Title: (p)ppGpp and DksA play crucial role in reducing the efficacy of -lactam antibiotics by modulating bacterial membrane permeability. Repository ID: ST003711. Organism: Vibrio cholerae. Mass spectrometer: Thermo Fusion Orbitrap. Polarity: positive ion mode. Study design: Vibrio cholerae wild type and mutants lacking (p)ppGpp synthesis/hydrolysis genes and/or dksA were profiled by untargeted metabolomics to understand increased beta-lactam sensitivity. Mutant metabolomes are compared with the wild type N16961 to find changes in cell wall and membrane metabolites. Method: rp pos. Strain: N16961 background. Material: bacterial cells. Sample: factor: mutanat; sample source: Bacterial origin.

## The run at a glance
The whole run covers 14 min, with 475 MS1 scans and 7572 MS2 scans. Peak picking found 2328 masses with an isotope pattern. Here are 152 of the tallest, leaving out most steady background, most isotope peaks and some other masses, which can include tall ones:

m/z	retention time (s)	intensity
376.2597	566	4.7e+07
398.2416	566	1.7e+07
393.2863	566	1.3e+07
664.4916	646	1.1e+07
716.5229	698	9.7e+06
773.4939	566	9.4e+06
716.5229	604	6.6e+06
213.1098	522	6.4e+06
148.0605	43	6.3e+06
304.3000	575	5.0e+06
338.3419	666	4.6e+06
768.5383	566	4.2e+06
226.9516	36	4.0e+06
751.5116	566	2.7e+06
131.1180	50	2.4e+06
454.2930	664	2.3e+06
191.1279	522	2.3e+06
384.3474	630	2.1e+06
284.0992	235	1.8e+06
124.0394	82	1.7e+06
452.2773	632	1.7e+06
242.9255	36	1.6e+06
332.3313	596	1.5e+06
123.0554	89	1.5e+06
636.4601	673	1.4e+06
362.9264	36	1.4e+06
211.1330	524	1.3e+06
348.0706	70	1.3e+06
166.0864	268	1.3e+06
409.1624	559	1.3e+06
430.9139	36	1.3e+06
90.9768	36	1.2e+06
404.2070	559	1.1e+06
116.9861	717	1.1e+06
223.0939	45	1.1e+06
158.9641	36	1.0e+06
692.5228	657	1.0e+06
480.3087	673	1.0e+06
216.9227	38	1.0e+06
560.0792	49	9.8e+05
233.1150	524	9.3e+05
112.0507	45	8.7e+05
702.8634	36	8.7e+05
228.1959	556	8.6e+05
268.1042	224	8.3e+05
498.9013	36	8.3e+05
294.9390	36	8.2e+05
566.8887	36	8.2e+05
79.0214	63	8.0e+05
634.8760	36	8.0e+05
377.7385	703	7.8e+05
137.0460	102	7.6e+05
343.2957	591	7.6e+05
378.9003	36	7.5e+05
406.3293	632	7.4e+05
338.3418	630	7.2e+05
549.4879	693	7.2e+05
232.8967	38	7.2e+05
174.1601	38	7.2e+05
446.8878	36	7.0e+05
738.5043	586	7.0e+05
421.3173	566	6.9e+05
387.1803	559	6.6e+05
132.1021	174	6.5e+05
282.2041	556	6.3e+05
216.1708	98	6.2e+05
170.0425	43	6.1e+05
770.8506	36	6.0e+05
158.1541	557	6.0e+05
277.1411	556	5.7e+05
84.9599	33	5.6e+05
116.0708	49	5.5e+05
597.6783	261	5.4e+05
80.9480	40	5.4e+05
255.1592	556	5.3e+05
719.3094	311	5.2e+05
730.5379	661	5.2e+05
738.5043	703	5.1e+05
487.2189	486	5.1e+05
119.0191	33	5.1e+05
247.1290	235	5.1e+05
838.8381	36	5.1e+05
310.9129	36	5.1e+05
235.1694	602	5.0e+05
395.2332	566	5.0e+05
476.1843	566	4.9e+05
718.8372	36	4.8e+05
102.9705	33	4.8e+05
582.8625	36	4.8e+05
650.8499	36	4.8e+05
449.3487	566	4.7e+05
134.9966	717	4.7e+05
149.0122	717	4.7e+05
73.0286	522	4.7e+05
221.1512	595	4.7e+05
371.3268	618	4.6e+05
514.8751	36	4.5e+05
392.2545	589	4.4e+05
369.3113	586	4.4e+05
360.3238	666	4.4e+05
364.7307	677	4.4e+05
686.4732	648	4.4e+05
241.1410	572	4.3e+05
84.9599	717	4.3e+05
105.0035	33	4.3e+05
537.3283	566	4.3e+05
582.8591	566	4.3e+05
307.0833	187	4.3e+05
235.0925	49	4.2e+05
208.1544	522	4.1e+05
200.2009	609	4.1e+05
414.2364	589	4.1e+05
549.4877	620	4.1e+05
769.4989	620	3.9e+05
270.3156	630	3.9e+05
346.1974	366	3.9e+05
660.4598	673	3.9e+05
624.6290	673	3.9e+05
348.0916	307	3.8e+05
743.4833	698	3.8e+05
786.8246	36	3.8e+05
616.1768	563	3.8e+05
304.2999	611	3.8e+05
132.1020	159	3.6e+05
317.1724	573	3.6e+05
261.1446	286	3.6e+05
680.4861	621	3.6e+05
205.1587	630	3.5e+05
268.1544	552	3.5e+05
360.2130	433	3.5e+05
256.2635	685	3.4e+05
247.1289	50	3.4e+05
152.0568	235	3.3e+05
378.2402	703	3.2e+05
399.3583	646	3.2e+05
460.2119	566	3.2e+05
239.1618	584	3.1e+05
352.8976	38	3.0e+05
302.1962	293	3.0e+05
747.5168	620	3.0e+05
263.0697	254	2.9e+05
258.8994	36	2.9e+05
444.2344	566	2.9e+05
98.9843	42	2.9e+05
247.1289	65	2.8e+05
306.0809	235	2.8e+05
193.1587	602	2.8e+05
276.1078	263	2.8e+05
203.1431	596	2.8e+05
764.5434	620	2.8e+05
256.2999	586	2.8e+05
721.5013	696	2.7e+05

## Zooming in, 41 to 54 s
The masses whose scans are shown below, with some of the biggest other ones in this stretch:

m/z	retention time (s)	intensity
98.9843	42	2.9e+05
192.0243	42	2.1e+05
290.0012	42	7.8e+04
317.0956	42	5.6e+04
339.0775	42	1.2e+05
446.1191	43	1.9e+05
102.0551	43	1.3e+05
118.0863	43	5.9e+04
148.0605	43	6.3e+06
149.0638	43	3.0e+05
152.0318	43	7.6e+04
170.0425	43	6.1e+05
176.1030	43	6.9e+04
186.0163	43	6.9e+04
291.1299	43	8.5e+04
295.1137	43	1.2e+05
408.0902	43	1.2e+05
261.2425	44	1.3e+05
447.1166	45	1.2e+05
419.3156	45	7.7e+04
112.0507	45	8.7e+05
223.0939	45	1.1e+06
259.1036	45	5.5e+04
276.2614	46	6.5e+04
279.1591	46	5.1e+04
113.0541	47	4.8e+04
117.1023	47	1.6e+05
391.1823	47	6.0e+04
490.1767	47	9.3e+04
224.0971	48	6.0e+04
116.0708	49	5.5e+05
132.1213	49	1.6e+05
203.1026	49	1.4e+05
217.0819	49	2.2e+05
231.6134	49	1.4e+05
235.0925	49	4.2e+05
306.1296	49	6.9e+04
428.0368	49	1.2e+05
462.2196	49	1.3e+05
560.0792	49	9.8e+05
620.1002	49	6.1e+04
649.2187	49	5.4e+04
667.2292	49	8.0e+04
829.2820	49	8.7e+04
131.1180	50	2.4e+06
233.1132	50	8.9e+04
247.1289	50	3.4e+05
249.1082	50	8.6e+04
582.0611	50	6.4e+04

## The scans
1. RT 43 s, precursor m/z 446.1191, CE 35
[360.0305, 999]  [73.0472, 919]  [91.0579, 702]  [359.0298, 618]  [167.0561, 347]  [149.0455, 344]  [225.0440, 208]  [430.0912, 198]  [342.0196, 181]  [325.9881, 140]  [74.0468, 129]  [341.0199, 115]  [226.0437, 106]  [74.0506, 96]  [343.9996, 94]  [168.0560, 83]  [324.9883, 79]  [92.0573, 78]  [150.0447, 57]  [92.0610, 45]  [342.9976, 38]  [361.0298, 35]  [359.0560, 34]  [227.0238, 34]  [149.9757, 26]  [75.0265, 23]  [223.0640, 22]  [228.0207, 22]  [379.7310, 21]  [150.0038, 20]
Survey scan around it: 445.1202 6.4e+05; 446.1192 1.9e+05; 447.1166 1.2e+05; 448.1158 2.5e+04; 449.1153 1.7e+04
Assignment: Likely siloxane background ion.

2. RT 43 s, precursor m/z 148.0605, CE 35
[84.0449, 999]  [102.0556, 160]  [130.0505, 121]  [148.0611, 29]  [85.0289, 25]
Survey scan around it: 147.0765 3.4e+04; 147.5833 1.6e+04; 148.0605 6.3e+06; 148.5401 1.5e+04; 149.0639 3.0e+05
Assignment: C5H9NO4, seen as [M+H]+; assigned to glutamic acid, NC(CCC(=O)O)C(=O)O.
Peak assignments:
- 148.0611 = C5H10NO4+ (precursor)
- 130.0505 = C5H8NO3+
- 102.0556 = C4H8NO2+
- 84.0449 = C4H6NO+
Possible structures for C5H9NO4 [M+H]+ (probability):
- 0.94 glutamic acid, NC(CCC(=O)O)C(=O)O
- 0.06 none of these

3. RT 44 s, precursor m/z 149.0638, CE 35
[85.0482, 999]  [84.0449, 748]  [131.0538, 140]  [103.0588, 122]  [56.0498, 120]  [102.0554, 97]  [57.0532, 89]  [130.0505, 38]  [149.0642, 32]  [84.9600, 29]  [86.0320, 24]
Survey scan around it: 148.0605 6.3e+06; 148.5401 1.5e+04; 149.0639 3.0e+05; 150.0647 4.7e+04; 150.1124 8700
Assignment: Composition C5H10NO4+; not identified further. What was isolated is the M+1 isotope of that ion.

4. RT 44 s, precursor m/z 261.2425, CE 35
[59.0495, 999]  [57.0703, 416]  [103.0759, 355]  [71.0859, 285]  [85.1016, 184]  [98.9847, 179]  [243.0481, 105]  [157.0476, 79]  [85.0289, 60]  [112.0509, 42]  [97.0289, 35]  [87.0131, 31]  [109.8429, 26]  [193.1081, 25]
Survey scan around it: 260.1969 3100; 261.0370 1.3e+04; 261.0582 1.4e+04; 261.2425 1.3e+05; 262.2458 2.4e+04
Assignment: [M+H]+ of C15H32O3; a weak lead is 1-[2-(2-methoxyethoxy)ethoxy]decane, CCCCCCCCCCOCCOCCOC or something close to it. Likely class: Organooxygen compounds.
Peak assignments:
- 103.0759 = C5H11O2+
- 85.1016 = C6H13+
- 71.0859 = C5H11+
- 59.0495 = C3H7O+
- 57.0703 = C4H9+

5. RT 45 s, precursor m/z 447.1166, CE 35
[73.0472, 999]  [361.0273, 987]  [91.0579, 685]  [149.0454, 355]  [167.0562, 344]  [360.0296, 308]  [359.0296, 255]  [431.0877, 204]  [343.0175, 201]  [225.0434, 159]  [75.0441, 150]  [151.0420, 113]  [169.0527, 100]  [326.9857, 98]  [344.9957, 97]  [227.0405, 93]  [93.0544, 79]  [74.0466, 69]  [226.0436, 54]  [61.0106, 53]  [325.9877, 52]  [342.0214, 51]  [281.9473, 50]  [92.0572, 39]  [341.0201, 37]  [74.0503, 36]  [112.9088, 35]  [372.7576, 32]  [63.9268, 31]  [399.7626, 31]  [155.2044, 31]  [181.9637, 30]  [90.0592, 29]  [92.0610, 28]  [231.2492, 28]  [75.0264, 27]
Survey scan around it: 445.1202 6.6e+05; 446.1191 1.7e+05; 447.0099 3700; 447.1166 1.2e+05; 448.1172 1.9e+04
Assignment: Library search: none. No formula scored well. By mass alone: 149.0454 C5H9O5+, 75.0441 C3H7O2+.

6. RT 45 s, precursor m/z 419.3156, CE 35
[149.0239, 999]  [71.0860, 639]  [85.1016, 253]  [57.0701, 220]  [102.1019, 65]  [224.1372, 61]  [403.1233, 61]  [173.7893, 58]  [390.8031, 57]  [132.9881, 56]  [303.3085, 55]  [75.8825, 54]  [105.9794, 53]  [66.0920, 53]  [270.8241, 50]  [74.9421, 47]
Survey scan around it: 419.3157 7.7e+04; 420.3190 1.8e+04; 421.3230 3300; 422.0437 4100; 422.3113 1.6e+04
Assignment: C26H43O4+; most likely C26H42O4 as [M+H]+. No structure assigned. This scan alone may not settle the call.
Peak assignments:
- 149.0239 = C8H5O3+
- 85.1016 = C6H13+
- 71.0860 = C5H11+
- 57.0701 = C4H9+
Possible structures for C26H42O4 [M+H]+ (probability):
- 0.19 Diisononyl phthalate, CC(C)CCCCCCOC(=O)c1ccccc1C(=O)OCCCCCCC(C)C
- 0.06 Bis(3,5,5-trimethylhexyl) phthalate, CC(CCOC(=O)c1ccccc1C(=O)OCCC(C)CC(C)(C)C)CC(C)(C)C
- 0.05 Dinonyl phthalate, CCCCCCCCCOC(=O)c1ccccc1C(=O)OCCCCCCCCC
- 0.05 Octyl decyl phthalate, CCCCCCCCCCOC(=O)c1ccccc1C(=O)OCCCCCCCC
- 0.65 none of these

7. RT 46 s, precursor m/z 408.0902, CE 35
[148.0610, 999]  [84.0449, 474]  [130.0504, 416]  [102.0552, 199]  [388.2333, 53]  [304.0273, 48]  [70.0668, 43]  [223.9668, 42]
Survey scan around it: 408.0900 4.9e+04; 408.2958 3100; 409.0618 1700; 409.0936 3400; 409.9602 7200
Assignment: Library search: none. No formula scored well. By mass alone: 148.0610 C5H10NO4+, 130.0504 C5H8NO3+, 102.0552 C4H8NO2+, 84.0449 C4H6NO+. Possible markers: 84.0449 (glutamate or glutamine fragment).

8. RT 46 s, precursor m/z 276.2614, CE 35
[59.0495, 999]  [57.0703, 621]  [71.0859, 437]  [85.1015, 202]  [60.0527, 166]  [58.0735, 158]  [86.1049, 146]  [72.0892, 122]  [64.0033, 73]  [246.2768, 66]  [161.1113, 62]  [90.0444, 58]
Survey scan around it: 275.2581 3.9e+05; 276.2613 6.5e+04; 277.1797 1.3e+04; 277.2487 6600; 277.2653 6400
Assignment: C16H35O3+; most likely C16H34O3 as [M+H]+. No structure assigned. What was isolated is the M+1 isotope of that ion.

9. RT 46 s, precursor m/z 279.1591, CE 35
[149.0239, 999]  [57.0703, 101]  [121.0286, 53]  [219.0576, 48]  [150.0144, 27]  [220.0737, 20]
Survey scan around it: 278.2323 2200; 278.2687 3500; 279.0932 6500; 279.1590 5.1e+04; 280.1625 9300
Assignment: [M+H]+ of C16H22O4; probably Dibutyl phthalate, CCCCOC(=O)c1ccccc1C(=O)OCCCC or a near isomer. Likely class: Benzene and substituted derivatives.
Peak assignments:
- 149.0239 = C8H5O3+
- 121.0286 = C7H5O2+
- 57.0703 = C4H9+

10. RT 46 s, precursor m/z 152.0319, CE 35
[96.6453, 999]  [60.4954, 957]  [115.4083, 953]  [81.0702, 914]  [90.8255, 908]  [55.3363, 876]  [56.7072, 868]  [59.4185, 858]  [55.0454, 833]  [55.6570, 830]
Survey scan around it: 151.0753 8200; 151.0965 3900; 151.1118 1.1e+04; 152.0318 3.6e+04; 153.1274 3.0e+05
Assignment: Composition C5H7NNaO3+; not identified further. This ion alone may not settle the call. Much of the strong signal is not assigned to this ion.

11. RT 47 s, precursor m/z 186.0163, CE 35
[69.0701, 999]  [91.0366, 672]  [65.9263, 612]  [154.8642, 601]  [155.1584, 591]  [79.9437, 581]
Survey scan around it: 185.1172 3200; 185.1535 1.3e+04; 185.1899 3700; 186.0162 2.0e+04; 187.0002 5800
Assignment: Appears at about the same time as scan 2, and together they fit one molecule, C5H9NO4, as [M+H]+ there and [M+K]+ here. That would make the ion C5H9KNO4+.

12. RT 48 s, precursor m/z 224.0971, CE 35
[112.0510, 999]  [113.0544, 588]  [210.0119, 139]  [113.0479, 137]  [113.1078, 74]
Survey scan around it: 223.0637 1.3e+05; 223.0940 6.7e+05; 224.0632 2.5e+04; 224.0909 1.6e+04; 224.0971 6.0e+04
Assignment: Composition C8H11N6O2+; not identified further. What was isolated is the M+1 isotope of that ion.

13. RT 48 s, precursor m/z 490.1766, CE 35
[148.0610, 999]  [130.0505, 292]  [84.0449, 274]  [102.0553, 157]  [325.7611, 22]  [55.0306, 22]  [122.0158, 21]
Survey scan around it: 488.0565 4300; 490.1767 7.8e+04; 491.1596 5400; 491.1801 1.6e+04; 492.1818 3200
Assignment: Likely magnesium adduct ion: MgC17H30N4O11+.

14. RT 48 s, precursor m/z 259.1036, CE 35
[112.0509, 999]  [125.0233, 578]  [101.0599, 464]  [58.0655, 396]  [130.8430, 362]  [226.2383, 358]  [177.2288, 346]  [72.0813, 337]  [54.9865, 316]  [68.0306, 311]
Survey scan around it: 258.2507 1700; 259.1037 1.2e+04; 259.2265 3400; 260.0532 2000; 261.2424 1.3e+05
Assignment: Composition C9H15N4O5+; not identified further. This scan alone may not settle the call.
Peak assignments:
- 125.0233 = C6H5O3+
- 112.0509 = C4H6N3O+
- 101.0599 = C5H9O2+
- 72.0813 = C4H10N+
- 58.0655 = C3H8N+

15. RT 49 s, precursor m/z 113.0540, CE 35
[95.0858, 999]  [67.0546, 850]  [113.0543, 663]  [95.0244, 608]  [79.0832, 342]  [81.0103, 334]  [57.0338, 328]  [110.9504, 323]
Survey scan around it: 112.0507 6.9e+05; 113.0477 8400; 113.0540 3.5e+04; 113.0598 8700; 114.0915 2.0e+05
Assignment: Composition C4H6N3O+; not identified further. What was isolated is the M+1 isotope of that ion. The spectrum may be mixed.

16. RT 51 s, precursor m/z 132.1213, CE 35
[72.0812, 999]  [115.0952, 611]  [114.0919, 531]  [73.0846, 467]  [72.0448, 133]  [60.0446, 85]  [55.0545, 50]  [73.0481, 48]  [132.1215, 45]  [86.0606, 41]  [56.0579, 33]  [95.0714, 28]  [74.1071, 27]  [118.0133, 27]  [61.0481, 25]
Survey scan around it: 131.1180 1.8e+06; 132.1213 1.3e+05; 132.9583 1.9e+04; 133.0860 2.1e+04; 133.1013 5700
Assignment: C6H14N2O, seen as [M+H]+; assigned to N-acetylputrescine, CC(=O)NCCCCN. What was isolated is the M+1 isotope of that ion.

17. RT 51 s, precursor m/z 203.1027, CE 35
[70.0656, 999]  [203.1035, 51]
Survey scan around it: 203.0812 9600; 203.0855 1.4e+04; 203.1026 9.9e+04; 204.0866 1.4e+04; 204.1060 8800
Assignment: Ion formula probably C8H15N2O4+.
Peak assignments:
- 203.1035 = C8H15N2O4+ (precursor)
- 70.0656 = C4H8N+

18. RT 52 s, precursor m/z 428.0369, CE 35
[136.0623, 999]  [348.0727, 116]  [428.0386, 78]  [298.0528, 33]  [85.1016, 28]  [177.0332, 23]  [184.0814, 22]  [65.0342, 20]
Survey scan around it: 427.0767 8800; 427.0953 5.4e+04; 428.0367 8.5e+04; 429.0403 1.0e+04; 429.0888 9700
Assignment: [M+H]+ of C10H15N5O10P2; best candidate, uncertain: Adenosine 5'-diphosphate, Nc1ncnc2c1ncn2C1OC(COP(=O)(O)OP(=O)(O)O)C(O)C1O. Likely class: Purine nucleotides.
Peak assignments:
- 428.0386 = C10H16N5O10P2+ (precursor)
- 348.0727 = C10H15N5O7P+
- 136.0623 = C5H6N5+
Possible structures for C10H15N5O10P2 [M+H]+ (probability):
- 0.69 Adenosine 5'-diphosphate, Nc1ncnc2c1ncn2C1OC(COP(=O)(O)OP(=O)(O)O)C(O)C1O
- 0.05 Adenosine 3',5'-diphosphate, Nc1ncnc2c1ncn2C1OC(COP(=O)(O)O)C(OP(=O)(O)O)C1O
- 0.26 none of these

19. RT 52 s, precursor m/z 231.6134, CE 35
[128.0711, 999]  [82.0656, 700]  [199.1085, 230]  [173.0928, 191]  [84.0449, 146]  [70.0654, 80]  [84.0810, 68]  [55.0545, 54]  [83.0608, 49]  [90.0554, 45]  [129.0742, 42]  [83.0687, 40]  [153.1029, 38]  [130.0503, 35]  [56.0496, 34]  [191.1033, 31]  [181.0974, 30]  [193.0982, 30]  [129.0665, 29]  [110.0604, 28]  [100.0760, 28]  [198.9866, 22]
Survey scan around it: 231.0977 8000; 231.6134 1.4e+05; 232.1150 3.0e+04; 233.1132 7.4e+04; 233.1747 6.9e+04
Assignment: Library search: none. No formula scored well.

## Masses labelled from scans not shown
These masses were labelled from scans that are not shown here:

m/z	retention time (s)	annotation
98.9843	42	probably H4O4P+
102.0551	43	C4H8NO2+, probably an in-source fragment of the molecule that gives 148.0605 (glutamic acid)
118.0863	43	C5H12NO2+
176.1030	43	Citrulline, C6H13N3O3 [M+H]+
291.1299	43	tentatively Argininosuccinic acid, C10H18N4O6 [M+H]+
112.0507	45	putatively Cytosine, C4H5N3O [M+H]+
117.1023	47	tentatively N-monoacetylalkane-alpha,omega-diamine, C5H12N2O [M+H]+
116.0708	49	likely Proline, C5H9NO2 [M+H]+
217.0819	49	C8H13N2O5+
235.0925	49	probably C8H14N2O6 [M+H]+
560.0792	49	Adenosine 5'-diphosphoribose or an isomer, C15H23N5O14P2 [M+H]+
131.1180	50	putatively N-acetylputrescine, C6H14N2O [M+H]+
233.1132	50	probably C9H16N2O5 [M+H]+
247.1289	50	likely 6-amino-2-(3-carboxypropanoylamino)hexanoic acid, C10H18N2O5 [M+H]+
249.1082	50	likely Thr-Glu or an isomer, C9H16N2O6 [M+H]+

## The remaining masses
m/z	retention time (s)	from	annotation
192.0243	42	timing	probably [M+2Na-H]+ of the molecule that gives 148.0605 (glutamic acid)
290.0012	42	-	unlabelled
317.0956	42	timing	probably [2M+Na]+ of the molecule that gives 148.0605 (glutamic acid)
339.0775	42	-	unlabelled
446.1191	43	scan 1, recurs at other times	probably a siloxane background ion (perhaps background, or a peak's tail)
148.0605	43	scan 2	glutamic acid, C5H9NO4 [M+H]+
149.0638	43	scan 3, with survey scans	probably an isotope peak of 148.0605
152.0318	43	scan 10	probably C5H7NNaO3+ (the spectrum may be mixed)
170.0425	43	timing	probably [M+Na]+ of the molecule that gives 148.0605 (glutamic acid)
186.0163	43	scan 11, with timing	probably [M+K]+ of the molecule that gives 148.0605 (glutamic acid)
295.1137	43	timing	probably [2M+H]+ of the molecule that gives 148.0605 (glutamic acid)
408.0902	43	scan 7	unlabelled
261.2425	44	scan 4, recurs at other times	tentatively 1-[2-(2-methoxyethoxy)ethoxy]decane or an isomer, C15H32O3 [M+H]+, usually a lab contaminant (perhaps background, or a peak's tail)
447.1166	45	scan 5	unlabelled
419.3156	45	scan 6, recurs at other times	probably C26H42O4 [M+H]+ (perhaps background, or a peak's tail)
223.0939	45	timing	probably [2M+H]+ of the molecule that gives 112.0507 (putatively Cytosine)
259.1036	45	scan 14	probably C9H15N4O5+
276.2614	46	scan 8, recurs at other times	perhaps an isotope peak of C16H35O3+ (perhaps background, or a peak's tail)
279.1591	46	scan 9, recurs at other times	likely Dibutyl phthalate or an isomer, C16H22O4 [M+H]+, usually a lab contaminant (perhaps background, or a peak's tail)
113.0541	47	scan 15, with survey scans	probably an isotope peak of 112.0507
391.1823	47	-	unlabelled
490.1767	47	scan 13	probably a magnesium adduct ion
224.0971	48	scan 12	perhaps an isotope peak of C8H11N6O2+
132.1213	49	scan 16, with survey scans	probably an isotope peak of 131.1180
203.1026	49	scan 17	tentatively C8H15N2O4+
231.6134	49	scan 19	unlabelled
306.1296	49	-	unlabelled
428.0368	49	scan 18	tentatively Adenosine 5'-diphosphate, C10H15N5O10P2 [M+H]+
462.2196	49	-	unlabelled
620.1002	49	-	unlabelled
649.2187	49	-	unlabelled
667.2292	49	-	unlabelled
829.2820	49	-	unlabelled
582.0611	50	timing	probably [M+Na]+ of the molecule that gives 560.0792 (Adenosine 5'-diphosphoribose or an isomer)

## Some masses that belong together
- At 43 s, 7 masses probably come from one molecule, glutamic acid (C5H9NO4): 148.0605 [M+H]+, 170.0425 [M+Na]+, 186.0163 [M+K]+, 192.0243 [M+2Na-H]+, 295.1137 [2M+H]+, 317.0956 [2M+Na]+ and 102.0551 fragment.
- At 45 s, 2 masses probably come from one molecule, putatively Cytosine (C4H5N3O): 112.0507 [M+H]+ and 223.0939 [2M+H]+.
- At 49 s, 2 masses probably come from one molecule, Adenosine 5'-diphosphoribose or an isomer (C15H23N5O14P2): 560.0792 [M+H]+ and 582.0611 [M+Na]+.